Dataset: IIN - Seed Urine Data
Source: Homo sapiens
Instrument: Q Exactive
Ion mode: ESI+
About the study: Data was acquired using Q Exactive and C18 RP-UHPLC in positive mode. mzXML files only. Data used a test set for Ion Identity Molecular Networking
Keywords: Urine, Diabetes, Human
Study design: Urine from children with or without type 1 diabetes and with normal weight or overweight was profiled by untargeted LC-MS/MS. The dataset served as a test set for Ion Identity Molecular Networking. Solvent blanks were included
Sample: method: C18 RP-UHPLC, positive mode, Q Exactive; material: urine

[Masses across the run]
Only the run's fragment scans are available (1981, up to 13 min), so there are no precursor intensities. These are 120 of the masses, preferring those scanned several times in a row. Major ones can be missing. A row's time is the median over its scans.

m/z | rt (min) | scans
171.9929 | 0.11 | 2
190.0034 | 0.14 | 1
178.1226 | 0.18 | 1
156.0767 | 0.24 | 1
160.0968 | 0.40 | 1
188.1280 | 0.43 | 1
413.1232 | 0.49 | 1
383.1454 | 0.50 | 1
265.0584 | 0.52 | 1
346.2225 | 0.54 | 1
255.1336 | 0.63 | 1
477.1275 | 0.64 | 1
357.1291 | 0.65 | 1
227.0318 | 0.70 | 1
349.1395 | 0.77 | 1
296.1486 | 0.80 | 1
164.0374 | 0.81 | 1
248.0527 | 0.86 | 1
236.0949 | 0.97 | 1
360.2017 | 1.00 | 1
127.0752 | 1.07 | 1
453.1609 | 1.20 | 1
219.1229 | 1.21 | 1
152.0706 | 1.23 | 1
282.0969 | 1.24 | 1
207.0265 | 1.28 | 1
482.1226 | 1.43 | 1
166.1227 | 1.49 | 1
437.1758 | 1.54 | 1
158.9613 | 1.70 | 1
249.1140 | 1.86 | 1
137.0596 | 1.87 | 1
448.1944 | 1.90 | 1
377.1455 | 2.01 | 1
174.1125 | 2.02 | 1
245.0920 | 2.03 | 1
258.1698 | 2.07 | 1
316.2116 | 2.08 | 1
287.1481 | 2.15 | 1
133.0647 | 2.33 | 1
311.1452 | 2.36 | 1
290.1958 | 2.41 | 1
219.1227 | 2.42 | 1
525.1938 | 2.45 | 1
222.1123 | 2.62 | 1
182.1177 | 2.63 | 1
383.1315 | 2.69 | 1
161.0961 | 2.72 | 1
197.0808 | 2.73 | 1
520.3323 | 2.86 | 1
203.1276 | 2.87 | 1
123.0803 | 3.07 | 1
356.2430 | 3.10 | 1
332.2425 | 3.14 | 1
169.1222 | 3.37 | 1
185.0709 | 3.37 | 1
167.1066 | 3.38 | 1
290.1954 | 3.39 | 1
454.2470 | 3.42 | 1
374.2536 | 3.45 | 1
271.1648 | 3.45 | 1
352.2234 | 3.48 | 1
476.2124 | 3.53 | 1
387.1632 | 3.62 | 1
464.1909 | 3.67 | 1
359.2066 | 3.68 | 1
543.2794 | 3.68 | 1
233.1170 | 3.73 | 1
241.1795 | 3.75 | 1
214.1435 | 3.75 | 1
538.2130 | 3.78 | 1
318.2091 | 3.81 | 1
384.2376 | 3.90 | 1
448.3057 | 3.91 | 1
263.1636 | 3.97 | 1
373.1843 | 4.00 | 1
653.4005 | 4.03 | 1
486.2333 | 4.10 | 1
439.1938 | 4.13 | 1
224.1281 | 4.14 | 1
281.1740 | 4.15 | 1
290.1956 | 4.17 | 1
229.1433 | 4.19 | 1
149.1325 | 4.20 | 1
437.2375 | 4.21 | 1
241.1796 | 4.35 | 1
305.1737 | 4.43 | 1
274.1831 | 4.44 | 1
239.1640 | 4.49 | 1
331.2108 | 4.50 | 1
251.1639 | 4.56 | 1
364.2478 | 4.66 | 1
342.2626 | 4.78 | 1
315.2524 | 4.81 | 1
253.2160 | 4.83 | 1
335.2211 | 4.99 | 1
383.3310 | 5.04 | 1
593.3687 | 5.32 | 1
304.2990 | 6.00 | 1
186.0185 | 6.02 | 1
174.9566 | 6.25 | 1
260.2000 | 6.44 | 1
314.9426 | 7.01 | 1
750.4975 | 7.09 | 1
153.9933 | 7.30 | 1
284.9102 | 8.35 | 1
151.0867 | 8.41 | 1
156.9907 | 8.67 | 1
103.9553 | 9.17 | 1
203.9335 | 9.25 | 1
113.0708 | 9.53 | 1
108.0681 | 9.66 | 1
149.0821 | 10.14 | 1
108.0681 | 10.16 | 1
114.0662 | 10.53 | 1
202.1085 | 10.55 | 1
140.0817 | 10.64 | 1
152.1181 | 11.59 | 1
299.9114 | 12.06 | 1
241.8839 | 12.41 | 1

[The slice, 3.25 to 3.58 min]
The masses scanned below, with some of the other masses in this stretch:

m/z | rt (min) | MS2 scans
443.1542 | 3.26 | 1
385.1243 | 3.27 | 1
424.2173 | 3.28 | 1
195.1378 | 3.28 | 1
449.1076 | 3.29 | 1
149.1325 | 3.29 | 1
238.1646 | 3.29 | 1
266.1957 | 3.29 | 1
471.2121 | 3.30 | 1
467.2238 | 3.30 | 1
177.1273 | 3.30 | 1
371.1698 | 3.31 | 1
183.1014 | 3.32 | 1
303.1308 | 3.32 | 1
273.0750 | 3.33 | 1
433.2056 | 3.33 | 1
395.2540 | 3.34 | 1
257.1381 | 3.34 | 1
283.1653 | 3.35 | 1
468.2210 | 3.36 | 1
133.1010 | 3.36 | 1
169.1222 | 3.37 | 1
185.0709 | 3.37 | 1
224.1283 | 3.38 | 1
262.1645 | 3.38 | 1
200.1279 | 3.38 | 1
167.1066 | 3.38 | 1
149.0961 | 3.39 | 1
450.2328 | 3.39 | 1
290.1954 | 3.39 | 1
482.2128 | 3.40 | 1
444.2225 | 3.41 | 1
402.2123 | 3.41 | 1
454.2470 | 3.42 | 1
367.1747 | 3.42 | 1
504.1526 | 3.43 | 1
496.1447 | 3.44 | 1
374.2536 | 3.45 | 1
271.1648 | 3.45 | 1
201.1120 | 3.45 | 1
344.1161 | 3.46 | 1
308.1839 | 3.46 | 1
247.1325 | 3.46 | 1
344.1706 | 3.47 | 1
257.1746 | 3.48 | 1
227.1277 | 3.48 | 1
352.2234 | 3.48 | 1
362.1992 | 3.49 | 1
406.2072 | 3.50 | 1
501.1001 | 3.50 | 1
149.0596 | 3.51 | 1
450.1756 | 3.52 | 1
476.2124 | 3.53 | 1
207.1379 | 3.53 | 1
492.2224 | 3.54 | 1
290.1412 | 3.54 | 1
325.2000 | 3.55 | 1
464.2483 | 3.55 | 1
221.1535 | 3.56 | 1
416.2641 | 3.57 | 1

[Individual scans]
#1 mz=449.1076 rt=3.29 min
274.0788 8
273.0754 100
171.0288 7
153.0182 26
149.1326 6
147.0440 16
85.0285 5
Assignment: The ion is C21H21O11+. Class: Flavonoids.
Annotated peaks: 85.0285: C4H5O2+; 147.0440: C9H7O2+; 153.0182: C7H5O4+; 171.0288: C7H7O5+; 273.0754: C15H13O5+

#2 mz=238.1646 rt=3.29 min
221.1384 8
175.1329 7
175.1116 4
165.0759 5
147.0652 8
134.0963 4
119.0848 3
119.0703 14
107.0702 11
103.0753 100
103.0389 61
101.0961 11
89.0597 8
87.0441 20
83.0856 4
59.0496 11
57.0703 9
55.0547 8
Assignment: Likely formula C10H20O5 ([M+NH4]+, ion C10H24NO5+). Class: Carboxylic acids and derivatives.
Annotated peaks: 55.0547: C4H7+; 57.0703: C4H9+; 59.0496: C3H7O+; 87.0441: C4H7O2+; 89.0597: C4H9O2+; 101.0961: C6H13O+; 103.0389: C4H7O3+; 103.0753: C5H11O2+; 107.0702: C4H11O3+; 119.0703: C5H11O3+; 165.0759: C6H13O5+ (loss of C4H11N); 175.1329: C9H19O3+ (loss of CH5NO2); 221.1384: C10H21O5+ (loss of NH3)
Ranked candidates for C10H20O5 [M+NH4]+: 2-[2-(2-butoxyethoxy)ethoxy]acetic acid, CCCCOCCOCCOCC(=O)O, p=42%; something else, p=58%

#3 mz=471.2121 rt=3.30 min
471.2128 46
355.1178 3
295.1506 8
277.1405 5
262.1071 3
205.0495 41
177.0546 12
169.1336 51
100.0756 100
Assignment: Best ion formula, uncertain: C25H31N2O7+.
Annotated peaks: 100.0756: C5H10NO+; 169.1336: C9H17N2O+; 177.0546: C10H9O3+; 205.0495: C11H9O4+; 277.1405: C11H21N2O6+; 295.1506: C11H23N2O7+; 471.2128: C25H31N2O7+ precursor

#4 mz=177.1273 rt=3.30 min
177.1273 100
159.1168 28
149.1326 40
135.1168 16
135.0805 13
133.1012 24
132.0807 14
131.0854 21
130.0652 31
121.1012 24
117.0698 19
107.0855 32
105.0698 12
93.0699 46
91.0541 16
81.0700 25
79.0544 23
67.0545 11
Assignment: The ion is C12H17O+.
Annotated peaks: 67.0545: C5H7+; 79.0544: C6H7+ (loss of C6H10O); 81.0700: C6H9+ (loss of C6H8O); 91.0541: C7H7+ (loss of C5H10O); 93.0699: C7H9+ (loss of C5H8O); 105.0698: C8H9+ (loss of C4H8O); 107.0855: C8H11+ (loss of C4H6O); 117.0698: C9H9+ (loss of C3H8O); 121.1012: C9H13+ (loss of C3H4O); 131.0854: C10H11+ (loss of C2H6O); 133.1012: C10H13+ (loss of C2H4O); 135.0805: C9H11O+ (loss of C3H6); 135.1168: C10H15+ (loss of C2H2O); 149.1326: C11H17+ (loss of CO); 159.1168: C12H15+ (loss of H2O); 177.1273: C12H17O+ precursor

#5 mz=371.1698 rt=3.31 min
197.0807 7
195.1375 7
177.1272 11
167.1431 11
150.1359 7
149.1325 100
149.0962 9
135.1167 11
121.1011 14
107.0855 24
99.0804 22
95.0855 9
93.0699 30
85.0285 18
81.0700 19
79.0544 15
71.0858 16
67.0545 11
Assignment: The ion is C18H27O8+. Another ion of the same compound would help confirm this.
Annotated peaks: 67.0545: C5H7+; 71.0858: C5H11+; 79.0544: C6H7+; 81.0700: C6H9+; 85.0285: C4H5O2+; 93.0699: C7H9+; 95.0855: C7H11+; 99.0804: C6H11O+; 107.0855: C8H11+; 121.1011: C9H13+; 135.1167: C10H15+; 149.0962: C10H13O+; 149.1325: C11H17+; 167.1431: C11H19O+; 177.1272: C12H17O+; 195.1375: C12H19O2+; 197.0807: C10H13O4+

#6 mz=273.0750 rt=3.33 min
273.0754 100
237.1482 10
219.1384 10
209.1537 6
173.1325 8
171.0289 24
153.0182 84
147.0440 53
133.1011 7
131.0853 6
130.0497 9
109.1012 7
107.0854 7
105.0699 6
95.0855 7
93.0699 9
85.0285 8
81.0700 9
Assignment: Likely Naringenin chalcone, O=C(C=Cc1ccc(O)cc1)c1c(O)cc(O)cc1O or a close isomer (C15H12O5, [M+H]+).
Annotated peaks: 85.0285: C4H5O2+; 93.0699: C7H9+; 105.0699: C8H9+; 147.0440: C9H7O2+; 153.0182: C7H5O4+; 171.0289: C7H7O5+; 273.0754: C15H13O5+ precursor

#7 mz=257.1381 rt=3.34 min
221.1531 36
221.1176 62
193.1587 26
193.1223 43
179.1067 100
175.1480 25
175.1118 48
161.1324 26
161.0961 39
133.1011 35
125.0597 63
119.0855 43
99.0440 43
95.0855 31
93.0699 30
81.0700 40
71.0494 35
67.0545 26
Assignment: The ion is C13H21O5+.
Annotated peaks: 67.0545: C5H7+; 71.0494: C4H7O+; 81.0700: C6H9+; 93.0699: C7H9+; 95.0855: C7H11+; 99.0440: C5H7O2+; 119.0855: C9H11+; 125.0597: C7H9O2+; 133.1011: C10H13+; 161.0961: C11H13O+; 161.1324: C12H17+ (loss of CH4O5); 175.1118: C12H15O+; 179.1067: C11H15O2+ (loss of C2H6O3); 193.1223: C12H17O2+ (loss of CH2O2 + H2O); 221.1176: C13H17O3+ (loss of 2 H2O)

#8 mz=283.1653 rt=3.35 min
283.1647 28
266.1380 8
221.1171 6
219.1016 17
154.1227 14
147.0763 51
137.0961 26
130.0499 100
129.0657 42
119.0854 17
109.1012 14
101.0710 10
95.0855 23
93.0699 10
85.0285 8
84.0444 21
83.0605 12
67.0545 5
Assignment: The ion is C14H23N2O4+. Class: Carboxylic acids and derivatives.
Annotated peaks: 67.0545: C5H7+; 83.0605: C4H7N2+; 84.0444: C4H6NO+; 85.0285: C4H5O2+; 93.0699: C7H9+; 95.0855: C7H11+; 101.0710: C4H9N2O+; 109.1012: C8H13+; 119.0854: C9H11+; 129.0657: C5H9N2O2+; 130.0499: C5H8NO3+; 137.0961: C9H13O+; 147.0763: C5H11N2O3+; 154.1227: C9H16NO+; 219.1016: C13H15O3+; 221.1171: C13H17O3+ (loss of CH6N2O); 266.1380: C14H20NO4+ (loss of NH3); 283.1647: C14H23N2O4+ precursor

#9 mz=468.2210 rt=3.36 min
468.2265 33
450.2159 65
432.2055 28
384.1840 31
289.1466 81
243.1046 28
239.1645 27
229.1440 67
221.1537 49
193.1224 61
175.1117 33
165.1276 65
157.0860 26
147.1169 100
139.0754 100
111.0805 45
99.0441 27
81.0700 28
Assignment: By mass alone: 165.1276 C11H17O+, 157.0860 C8H13O3+, 147.1169 C11H15+, 111.0805 C7H11O+, 99.0441 C5H7O2+, 81.0700 C6H9+.

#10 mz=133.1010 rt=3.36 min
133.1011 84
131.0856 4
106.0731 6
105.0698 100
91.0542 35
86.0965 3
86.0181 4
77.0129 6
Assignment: The ion is C10H13+.
Annotated peaks: 91.0542: C7H7+ (loss of C3H6); 105.0698: C8H9+ (loss of C2H4); 133.1011: C10H13+ precursor

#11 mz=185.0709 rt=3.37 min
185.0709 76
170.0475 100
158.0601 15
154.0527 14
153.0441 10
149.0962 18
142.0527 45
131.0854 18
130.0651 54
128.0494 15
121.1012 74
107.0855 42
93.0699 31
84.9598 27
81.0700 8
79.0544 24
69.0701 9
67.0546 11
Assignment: Likely formula C11H8N2O ([M+H]+, ion C11H9N2O+).

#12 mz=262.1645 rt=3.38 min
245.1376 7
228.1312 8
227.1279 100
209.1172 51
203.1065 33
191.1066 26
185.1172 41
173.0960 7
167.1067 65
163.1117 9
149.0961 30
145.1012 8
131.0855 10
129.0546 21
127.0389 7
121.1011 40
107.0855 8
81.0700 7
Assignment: Likely formula C12H20O5 ([M+NH4]+, ion C12H24NO5+).
Annotated peaks: 81.0700: C6H9+; 107.0855: C8H11+; 121.1011: C9H13+; 127.0389: C6H7O3+; 129.0546: C6H9O3+; 131.0855: C10H11+; 145.1012: C11H13+; 149.0961: C10H13O+; 163.1117: C11H15O+; 167.1067: C10H15O2+; 173.0960: C12H13O+; 185.1172: C10H17O3+ (loss of C2H7NO2); 191.1066: C12H15O2+; 209.1172: C12H17O3+ (loss of 2 H2O + NH3); 227.1279: C12H19O4+ (loss of H2O + NH3); 245.1376: C12H21O5+ (loss of NH3)

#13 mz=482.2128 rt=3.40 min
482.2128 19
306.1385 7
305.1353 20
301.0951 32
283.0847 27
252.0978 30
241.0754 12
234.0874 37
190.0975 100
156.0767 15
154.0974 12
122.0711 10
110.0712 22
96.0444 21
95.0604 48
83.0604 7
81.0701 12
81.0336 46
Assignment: Tentative formulas, best first: C22H32N3O9+, score 0.60. Top candidate: [M+H]+ of C22H31N3O9. Under C22H32N3O9+: assigned product ions: 305.1353 C12H21N2O7+, 252.0978 C11H14N3O4+, 241.0754 C17H9N2+, 234.0874 C11H12N3O3+, 190.0975 C10H12N3O+, 156.0767 C6H10N3O2+, 154.0974 C7H12N3O+, 122.0711 C6H8N3+, 110.0712 C5H8N3+, 96.0444 C5H6NO+, 95.0604 C5H7N2+, 83.0604 C4H7N2+, 81.0701 C6H9+, 81.0336 C5H5O+.

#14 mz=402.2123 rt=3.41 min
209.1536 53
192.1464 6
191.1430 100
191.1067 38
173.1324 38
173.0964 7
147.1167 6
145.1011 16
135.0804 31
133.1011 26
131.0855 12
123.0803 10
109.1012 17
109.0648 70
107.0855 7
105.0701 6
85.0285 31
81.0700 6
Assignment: The ion is C19H32NO8+.
Annotated peaks: 81.0700: C6H9+; 85.0285: C4H5O2+; 105.0701: C8H9+; 107.0855: C8H11+; 109.0648: C7H9O+; 109.1012: C8H13+; 123.0803: C8H11O+; 131.0855: C10H11+; 133.1011: C10H13+; 135.0804: C9H11O+; 145.1011: C11H13+; 147.1167: C11H15+; 173.0964: C12H13O+; 173.1324: C13H17+; 191.1067: C12H15O2+; 191.1430: C13H19O+; 209.1536: C13H21O2+

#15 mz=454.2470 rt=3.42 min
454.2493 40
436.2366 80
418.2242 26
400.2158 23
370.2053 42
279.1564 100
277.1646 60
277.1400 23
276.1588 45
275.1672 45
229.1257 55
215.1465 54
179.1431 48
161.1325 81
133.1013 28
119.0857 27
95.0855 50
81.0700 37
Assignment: Neutral losses: H2O to 436.2366, 3 H2O to 400.2158. By mass alone: 161.1325 C12H17+, 133.1013 C10H13+, 119.0857 C9H11+, 95.0855 C7H11+, 81.0700 C6H9+.

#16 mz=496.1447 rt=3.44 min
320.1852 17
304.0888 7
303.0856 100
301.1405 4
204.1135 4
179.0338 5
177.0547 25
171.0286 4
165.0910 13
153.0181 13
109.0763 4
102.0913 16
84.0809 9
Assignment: Tentatively Hesperetin 7-O-glucuronide, COc1ccc(C2CC(=O)c3c(O)cc(OC4OC(C(=O)O)C(O)C(O)C4O)cc3O2)cc1O or a related isomer (C22H22O12, [M+NH4]+). Class: Flavonoids.
Annotated peaks: 153.0181: C7H5O4+; 165.0910: C10H13O2+; 171.0286: C7H7O5+; 177.0547: C10H9O3+; 179.0338: C9H7O4+; 303.0856: C16H15O6+
Ranked candidates for C22H22O12 [M+NH4]+: Hesperetin 7-O-glucuronide, COc1ccc(C2CC(=O)c3c(O)cc(OC4OC(C(=O)O)C(O)C(O)C4O)cc3O2)cc1O, p=28%; Hesperetin 3'-O-glucuronide, COc1ccc(C2CC(=O)c3c(O)cc(O)cc3O2)cc1OC1OC(C(=O)O)C(O)C(O)C1O, p=11%; something else, p=61%

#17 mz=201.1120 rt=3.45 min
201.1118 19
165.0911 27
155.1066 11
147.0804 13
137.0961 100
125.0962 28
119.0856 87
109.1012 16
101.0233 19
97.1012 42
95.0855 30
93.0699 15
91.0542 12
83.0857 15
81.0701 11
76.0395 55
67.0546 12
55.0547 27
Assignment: Likely formula C10H16O4 ([M+H]+, ion C10H17O4+).
Annotated peaks: 55.0547: C4H7+; 67.0546: C5H7+; 81.0701: C6H9+; 83.0857: C6H11+; 91.0542: C7H7+; 93.0699: C7H9+; 95.0855: C7H11+; 97.1012: C7H13+; 101.0233: C4H5O3+; 109.1012: C8H13+ (loss of C2H4O4); 119.0856: C9H11+; 125.0962: C8H13O+ (loss of C2H4O3); 137.0961: C9H13O+ (loss of CH2O2 + H2O); 147.0804: C10H11O+ (loss of 3 H2O); 155.1066: C9H15O2+ (loss of CH2O2); 165.0911: C10H13O2+ (loss of 2 H2O); 201.1118: C10H17O4+ precursor
Ranked candidates: 2-(cyclohexylmethyl)propanedioic acid, O=C(O)C(CC1CCCCC1)C(=O)O as [M+H]+, p=7%; Hydroxysebacic acid, O=C(O)CCCCCCC(O)CC(=O)O as [M+H-H2O]+, p=6%; something else, p=87%

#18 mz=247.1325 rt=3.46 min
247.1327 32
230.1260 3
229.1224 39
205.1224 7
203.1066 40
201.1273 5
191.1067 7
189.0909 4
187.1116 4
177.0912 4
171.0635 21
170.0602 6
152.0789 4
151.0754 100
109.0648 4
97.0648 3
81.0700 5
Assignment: The ion is C15H19O3+. Class: Benzopyrans.
Annotated peaks: 81.0700: C6H9+; 109.0648: C7H9O+; 151.0754: C9H11O2+ (loss of C6H8O); 187.1116: C13H15O+ (loss of C2H4O2); 191.1067: C12H15O2+ (loss of C3H4O); 201.1273: C14H17O+ (loss of CH2O2); 203.1066: C13H15O2+ (loss of C2H4O); 205.1224: C13H17O2+ (loss of C2H2O); 229.1224: C15H17O2+ (loss of H2O); 247.1327: C15H19O3+ precursor

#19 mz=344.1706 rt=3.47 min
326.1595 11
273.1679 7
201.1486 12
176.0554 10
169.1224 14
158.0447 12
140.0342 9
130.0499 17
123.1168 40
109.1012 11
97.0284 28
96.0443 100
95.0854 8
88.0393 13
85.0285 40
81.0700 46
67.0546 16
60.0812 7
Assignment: Best ion formula, uncertain: C16H26NO7+.
Annotated peaks: 60.0812: C3H10N+; 67.0546: C5H7+; 81.0700: C6H9+; 85.0285: C4H5O2+; 88.0393: C3H6NO2+; 95.0854: C7H11+; 96.0443: C5H6NO+; 97.0284: C5H5O2+; 109.1012: C8H13+; 123.1168: C9H15+; 130.0499: C5H8NO3+; 140.0342: C6H6NO3+; 158.0447: C6H8NO4+; 169.1224: C10H17O2+; 176.0554: C6H10NO5+; 201.1486: C11H21O3+; 326.1595: C16H24NO6+ (loss of H2O)

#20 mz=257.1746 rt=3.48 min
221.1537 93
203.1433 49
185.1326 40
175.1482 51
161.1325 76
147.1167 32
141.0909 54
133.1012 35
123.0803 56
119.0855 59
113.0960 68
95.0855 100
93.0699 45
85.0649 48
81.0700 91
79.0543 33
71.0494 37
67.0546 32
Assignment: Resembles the [M+H-H2O]+ spectrum of FA 18:2;O3 (m/z 311.2217); the precursor differs by -C4H6. That gives C14H25O4+. Treat the relationship as a lead only.
Annotated peaks: 67.0546: C5H7+; 71.0494: C4H7O+; 79.0543: C6H7+; 81.0700: C6H9+; 93.0699: C7H9+; 95.0855: C7H11+; 119.0855: C9H11+; 123.0803: C8H11O+; 133.1012: C10H13+; 141.0909: C8H13O2+; 147.1167: C11H15+; 161.1325: C12H17+; 175.1482: C13H19+; 185.1326: C14H17+; 203.1433: C14H19O+ (loss of 3 H2O); 221.1537: C14H21O2+ (loss of 2 H2O)

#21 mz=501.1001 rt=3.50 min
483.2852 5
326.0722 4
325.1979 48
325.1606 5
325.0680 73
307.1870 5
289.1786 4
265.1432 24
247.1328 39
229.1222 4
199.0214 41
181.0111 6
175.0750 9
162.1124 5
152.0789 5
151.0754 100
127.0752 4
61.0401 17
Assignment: Elutes with scan 16, and together they fit one molecule, C22H22O12, as [M+NH4]+ there and [M+Na]+ here. So this ion is probably C22H22NaO12+.
Annotated peaks: 151.0754: C9H11O2+; 175.0750: C11H11O2+; 181.0111: C6H6NaO5+; 199.0214: C6H8NaO6+; 229.1222: C15H17O2+; 247.1328: C15H19O3+; 325.0680: C16H14NaO6+
Ranked candidates for C22H22O12 [M+Na]+: Hesperetin 3'-O-glucuronide, COc1ccc(C2CC(=O)c3c(O)cc(O)cc3O2)cc1OC1OC(C(=O)O)C(O)C(O)C1O, p=10%; Hesperetin 7-O-glucuronide, COc1ccc(C2CC(=O)c3c(O)cc(OC4OC(C(=O)O)C(O)C(O)C4O)cc3O2)cc1O, p=5%; something else, p=85%

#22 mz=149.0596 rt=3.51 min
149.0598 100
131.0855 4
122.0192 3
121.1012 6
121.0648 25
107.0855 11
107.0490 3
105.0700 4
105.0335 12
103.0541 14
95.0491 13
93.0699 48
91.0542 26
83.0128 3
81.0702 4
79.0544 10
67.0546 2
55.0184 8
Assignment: The ion is C9H9O2+.
Annotated peaks: 55.0184: C3H3O+ (loss of C6H6O); 67.0546: C5H7+ (loss of C4H2O2); 79.0544: C6H7+ (loss of C3H2O2); 83.0128: C4H3O2+ (loss of C5H6); 91.0542: C7H7+ (loss of C2H2O2); 93.0699: C7H9+ (loss of C2O2); 95.0491: C6H7O+ (loss of C3H2O); 103.0541: C8H7+ (loss of CH2O2); 105.0335: C7H5O+ (loss of C2H4O); 105.0700: C8H9+ (loss of CO2); 107.0490: C7H7O+ (loss of C2H2O); 121.0648: C8H9O+ (loss of CO); 149.0598: C9H9O2+ precursor

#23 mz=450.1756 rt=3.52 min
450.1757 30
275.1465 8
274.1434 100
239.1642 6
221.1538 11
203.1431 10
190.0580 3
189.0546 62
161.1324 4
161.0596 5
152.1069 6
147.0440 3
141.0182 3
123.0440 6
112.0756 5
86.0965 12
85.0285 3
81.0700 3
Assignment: Likely formula C22H27NO9 ([M+H]+, ion C22H28NO9+).
Annotated peaks: 86.0965: C5H12N+; 112.0756: C6H10NO+; 123.0440: C7H7O2+; 152.1069: C9H14NO+; 161.0596: C10H9O2+; 189.0546: C11H9O3+; 203.1431: C14H19O+; 221.1538: C14H21O2+; 239.1642: C14H23O3+; 274.1434: C16H20NO3+; 450.1757: C22H28NO9+ precursor
Ranked candidates for C22H27NO9 [M+H]+: O=C(O)C1OC(Oc2cc(C=CC=CC(=O)N3CCCCC3)ccc2O)C(O)C(O)C1O, p=19%; O=C(O)C1OC(Oc2ccc(C=CC=CC(=O)N3CCCCC3)cc2O)C(O)C(O)C1O (in silico), p=7%; something else, p=74%

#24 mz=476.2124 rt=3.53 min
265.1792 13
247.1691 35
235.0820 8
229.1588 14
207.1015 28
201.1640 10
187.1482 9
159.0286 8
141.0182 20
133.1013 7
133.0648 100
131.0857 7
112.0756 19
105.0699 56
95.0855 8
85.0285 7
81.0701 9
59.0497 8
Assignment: Best ion formula, uncertain: C21H34NO11+.
Annotated peaks: 59.0497: C3H7O+; 81.0701: C6H9+; 85.0285: C4H5O2+; 95.0855: C7H11+; 105.0699: C8H9+; 112.0756: C6H10NO+; 131.0857: C10H11+; 133.0648: C9H9O+; 133.1013: C10H13+; 141.0182: C6H5O4+; 159.0286: C6H7O5+; 187.1482: C14H19+; 201.1640: C15H21+; 207.1015: C12H15O3+; 229.1588: C16H21O+; 235.0820: C9H15O7+; 247.1691: C16H23O2+; 265.1792: C16H25O3+

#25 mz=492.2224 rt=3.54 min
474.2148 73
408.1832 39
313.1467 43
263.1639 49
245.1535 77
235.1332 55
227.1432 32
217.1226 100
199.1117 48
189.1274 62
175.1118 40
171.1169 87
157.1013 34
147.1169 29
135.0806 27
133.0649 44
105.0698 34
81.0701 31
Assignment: Best ion formula, uncertain: C25H34NO9+.
Annotated peaks: 81.0701: C6H9+; 105.0698: C8H9+; 133.0649: C9H9O+; 135.0806: C9H11O+; 147.1169: C11H15+; 157.1013: C12H13+; 171.1169: C13H15+; 175.1118: C12H15O+; 189.1274: C13H17O+; 199.1117: C14H15O+; 217.1226: C14H17O2+; 227.1432: C16H19O+; 235.1332: C14H19O3+; 245.1535: C16H21O2+; 263.1639: C16H23O3+; 313.1467: C22H19NO+•

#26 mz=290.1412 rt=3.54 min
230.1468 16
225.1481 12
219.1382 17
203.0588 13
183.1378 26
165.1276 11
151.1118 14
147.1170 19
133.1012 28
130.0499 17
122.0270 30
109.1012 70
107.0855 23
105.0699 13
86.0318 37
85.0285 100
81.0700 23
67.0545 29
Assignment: Likely formula C13H23NO4S ([M+H]+, ion C13H24NO4S+). This scan alone may not settle the call.
Annotated peaks: 67.0545: C5H7+; 81.0700: C6H9+; 85.0285: C4H5O2+; 105.0699: C8H9+; 107.0855: C8H11+; 109.1012: C8H13+; 122.0270: C3H8NO2S+; 130.0499: C5H8NO3+; 133.1012: C10H13+; 147.1170: C11H15+; 151.1118: C10H15O+; 165.1276: C11H17O+; 183.1378: C11H19O2+; 225.1481: C13H21O3+ (loss of H3NOS)

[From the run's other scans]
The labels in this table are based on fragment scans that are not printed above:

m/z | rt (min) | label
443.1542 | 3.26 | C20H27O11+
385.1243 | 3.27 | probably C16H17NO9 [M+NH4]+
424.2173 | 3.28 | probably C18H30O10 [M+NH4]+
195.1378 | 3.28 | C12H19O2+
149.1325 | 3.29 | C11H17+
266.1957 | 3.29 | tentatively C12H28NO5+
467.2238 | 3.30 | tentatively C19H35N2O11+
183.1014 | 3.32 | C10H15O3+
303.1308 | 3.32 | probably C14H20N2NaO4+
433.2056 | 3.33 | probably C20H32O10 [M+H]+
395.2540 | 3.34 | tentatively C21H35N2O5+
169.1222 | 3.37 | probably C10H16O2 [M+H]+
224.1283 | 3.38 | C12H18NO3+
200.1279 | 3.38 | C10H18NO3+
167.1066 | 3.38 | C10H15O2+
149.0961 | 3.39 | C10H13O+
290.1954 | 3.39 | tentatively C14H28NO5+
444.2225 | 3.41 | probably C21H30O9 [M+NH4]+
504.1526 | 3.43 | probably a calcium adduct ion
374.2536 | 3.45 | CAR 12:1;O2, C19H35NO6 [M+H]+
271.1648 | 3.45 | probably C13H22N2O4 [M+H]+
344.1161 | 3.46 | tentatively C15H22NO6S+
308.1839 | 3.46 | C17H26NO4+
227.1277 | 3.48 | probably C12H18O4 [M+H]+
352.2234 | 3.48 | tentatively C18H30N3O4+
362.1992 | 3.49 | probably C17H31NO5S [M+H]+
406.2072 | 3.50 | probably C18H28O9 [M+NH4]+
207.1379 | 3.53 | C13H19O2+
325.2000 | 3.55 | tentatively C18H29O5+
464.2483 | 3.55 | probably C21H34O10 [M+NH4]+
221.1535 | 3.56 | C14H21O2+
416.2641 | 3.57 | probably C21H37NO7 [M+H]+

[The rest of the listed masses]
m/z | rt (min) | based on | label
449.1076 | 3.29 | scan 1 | C21H21O11+
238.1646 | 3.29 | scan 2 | probably C10H20O5 [M+NH4]+
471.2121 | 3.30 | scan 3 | tentatively C25H31N2O7+
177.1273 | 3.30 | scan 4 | C12H17O+
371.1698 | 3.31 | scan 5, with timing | probably [M+H-2H2O]+ of the molecule that gives 424.2173 (C18H30O10)
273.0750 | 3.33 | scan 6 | likely Naringenin chalcone or an isomer, C15H12O5 [M+H]+
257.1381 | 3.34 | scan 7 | C13H21O5+
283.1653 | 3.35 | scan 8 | C14H23N2O4+
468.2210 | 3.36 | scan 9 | no label
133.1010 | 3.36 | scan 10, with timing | probably [M+H-2H2O]+ of the molecule that gives 169.1222 (C10H16O2)
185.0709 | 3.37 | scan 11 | probably C11H8N2O [M+H]+
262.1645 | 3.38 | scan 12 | probably C12H20O5 [M+NH4]+
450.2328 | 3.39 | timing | probably [M+NH4]+ of the molecule that gives 433.2056 (C20H32O10)
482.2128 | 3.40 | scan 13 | no label
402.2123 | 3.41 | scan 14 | C19H32NO8+
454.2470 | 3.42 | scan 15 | no label
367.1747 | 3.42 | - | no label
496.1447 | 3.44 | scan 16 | tentatively Hesperetin 7-O-glucuronide or an isomer, C22H22O12 [M+NH4]+
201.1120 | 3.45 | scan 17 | probably C10H16O4 [M+H]+
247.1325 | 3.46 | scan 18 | C15H19O3+
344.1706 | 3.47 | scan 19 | tentatively C16H26NO7+
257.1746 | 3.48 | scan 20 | C14H25O4+
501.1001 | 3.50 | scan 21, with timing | probably [M+Na]+ of the molecule that gives 496.1447 (tentatively Hesperetin 7-O-glucuronide or an isomer)
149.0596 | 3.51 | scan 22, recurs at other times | C9H9O2+ (perhaps background, or a peak's tail)
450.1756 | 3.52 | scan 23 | probably C22H27NO9 [M+H]+
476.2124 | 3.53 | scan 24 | tentatively C21H34NO11+
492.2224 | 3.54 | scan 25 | tentatively C25H34NO9+
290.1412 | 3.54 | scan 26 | probably C13H23NO4S [M+H]+

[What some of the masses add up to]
- At 3.28 min, 2 masses probably come from one molecule, C18H30O10: 424.2173 [M+NH4]+ and 371.1698 [M+H-2H2O]+.
- At 3.33 min, 2 masses probably come from one molecule, C20H32O10: 433.2056 [M+H]+ and 450.2328 [M+NH4]+.
- At 3.37 min, 2 masses probably come from one molecule, C10H16O2: 169.1222 [M+H]+ and 133.1010 [M+H-2H2O]+.
- At 3.44 min, 2 masses probably come from one molecule, tentatively Hesperetin 7-O-glucuronide or an isomer (C22H22O12): 496.1447 [M+NH4]+ and 501.1001 [M+Na]+.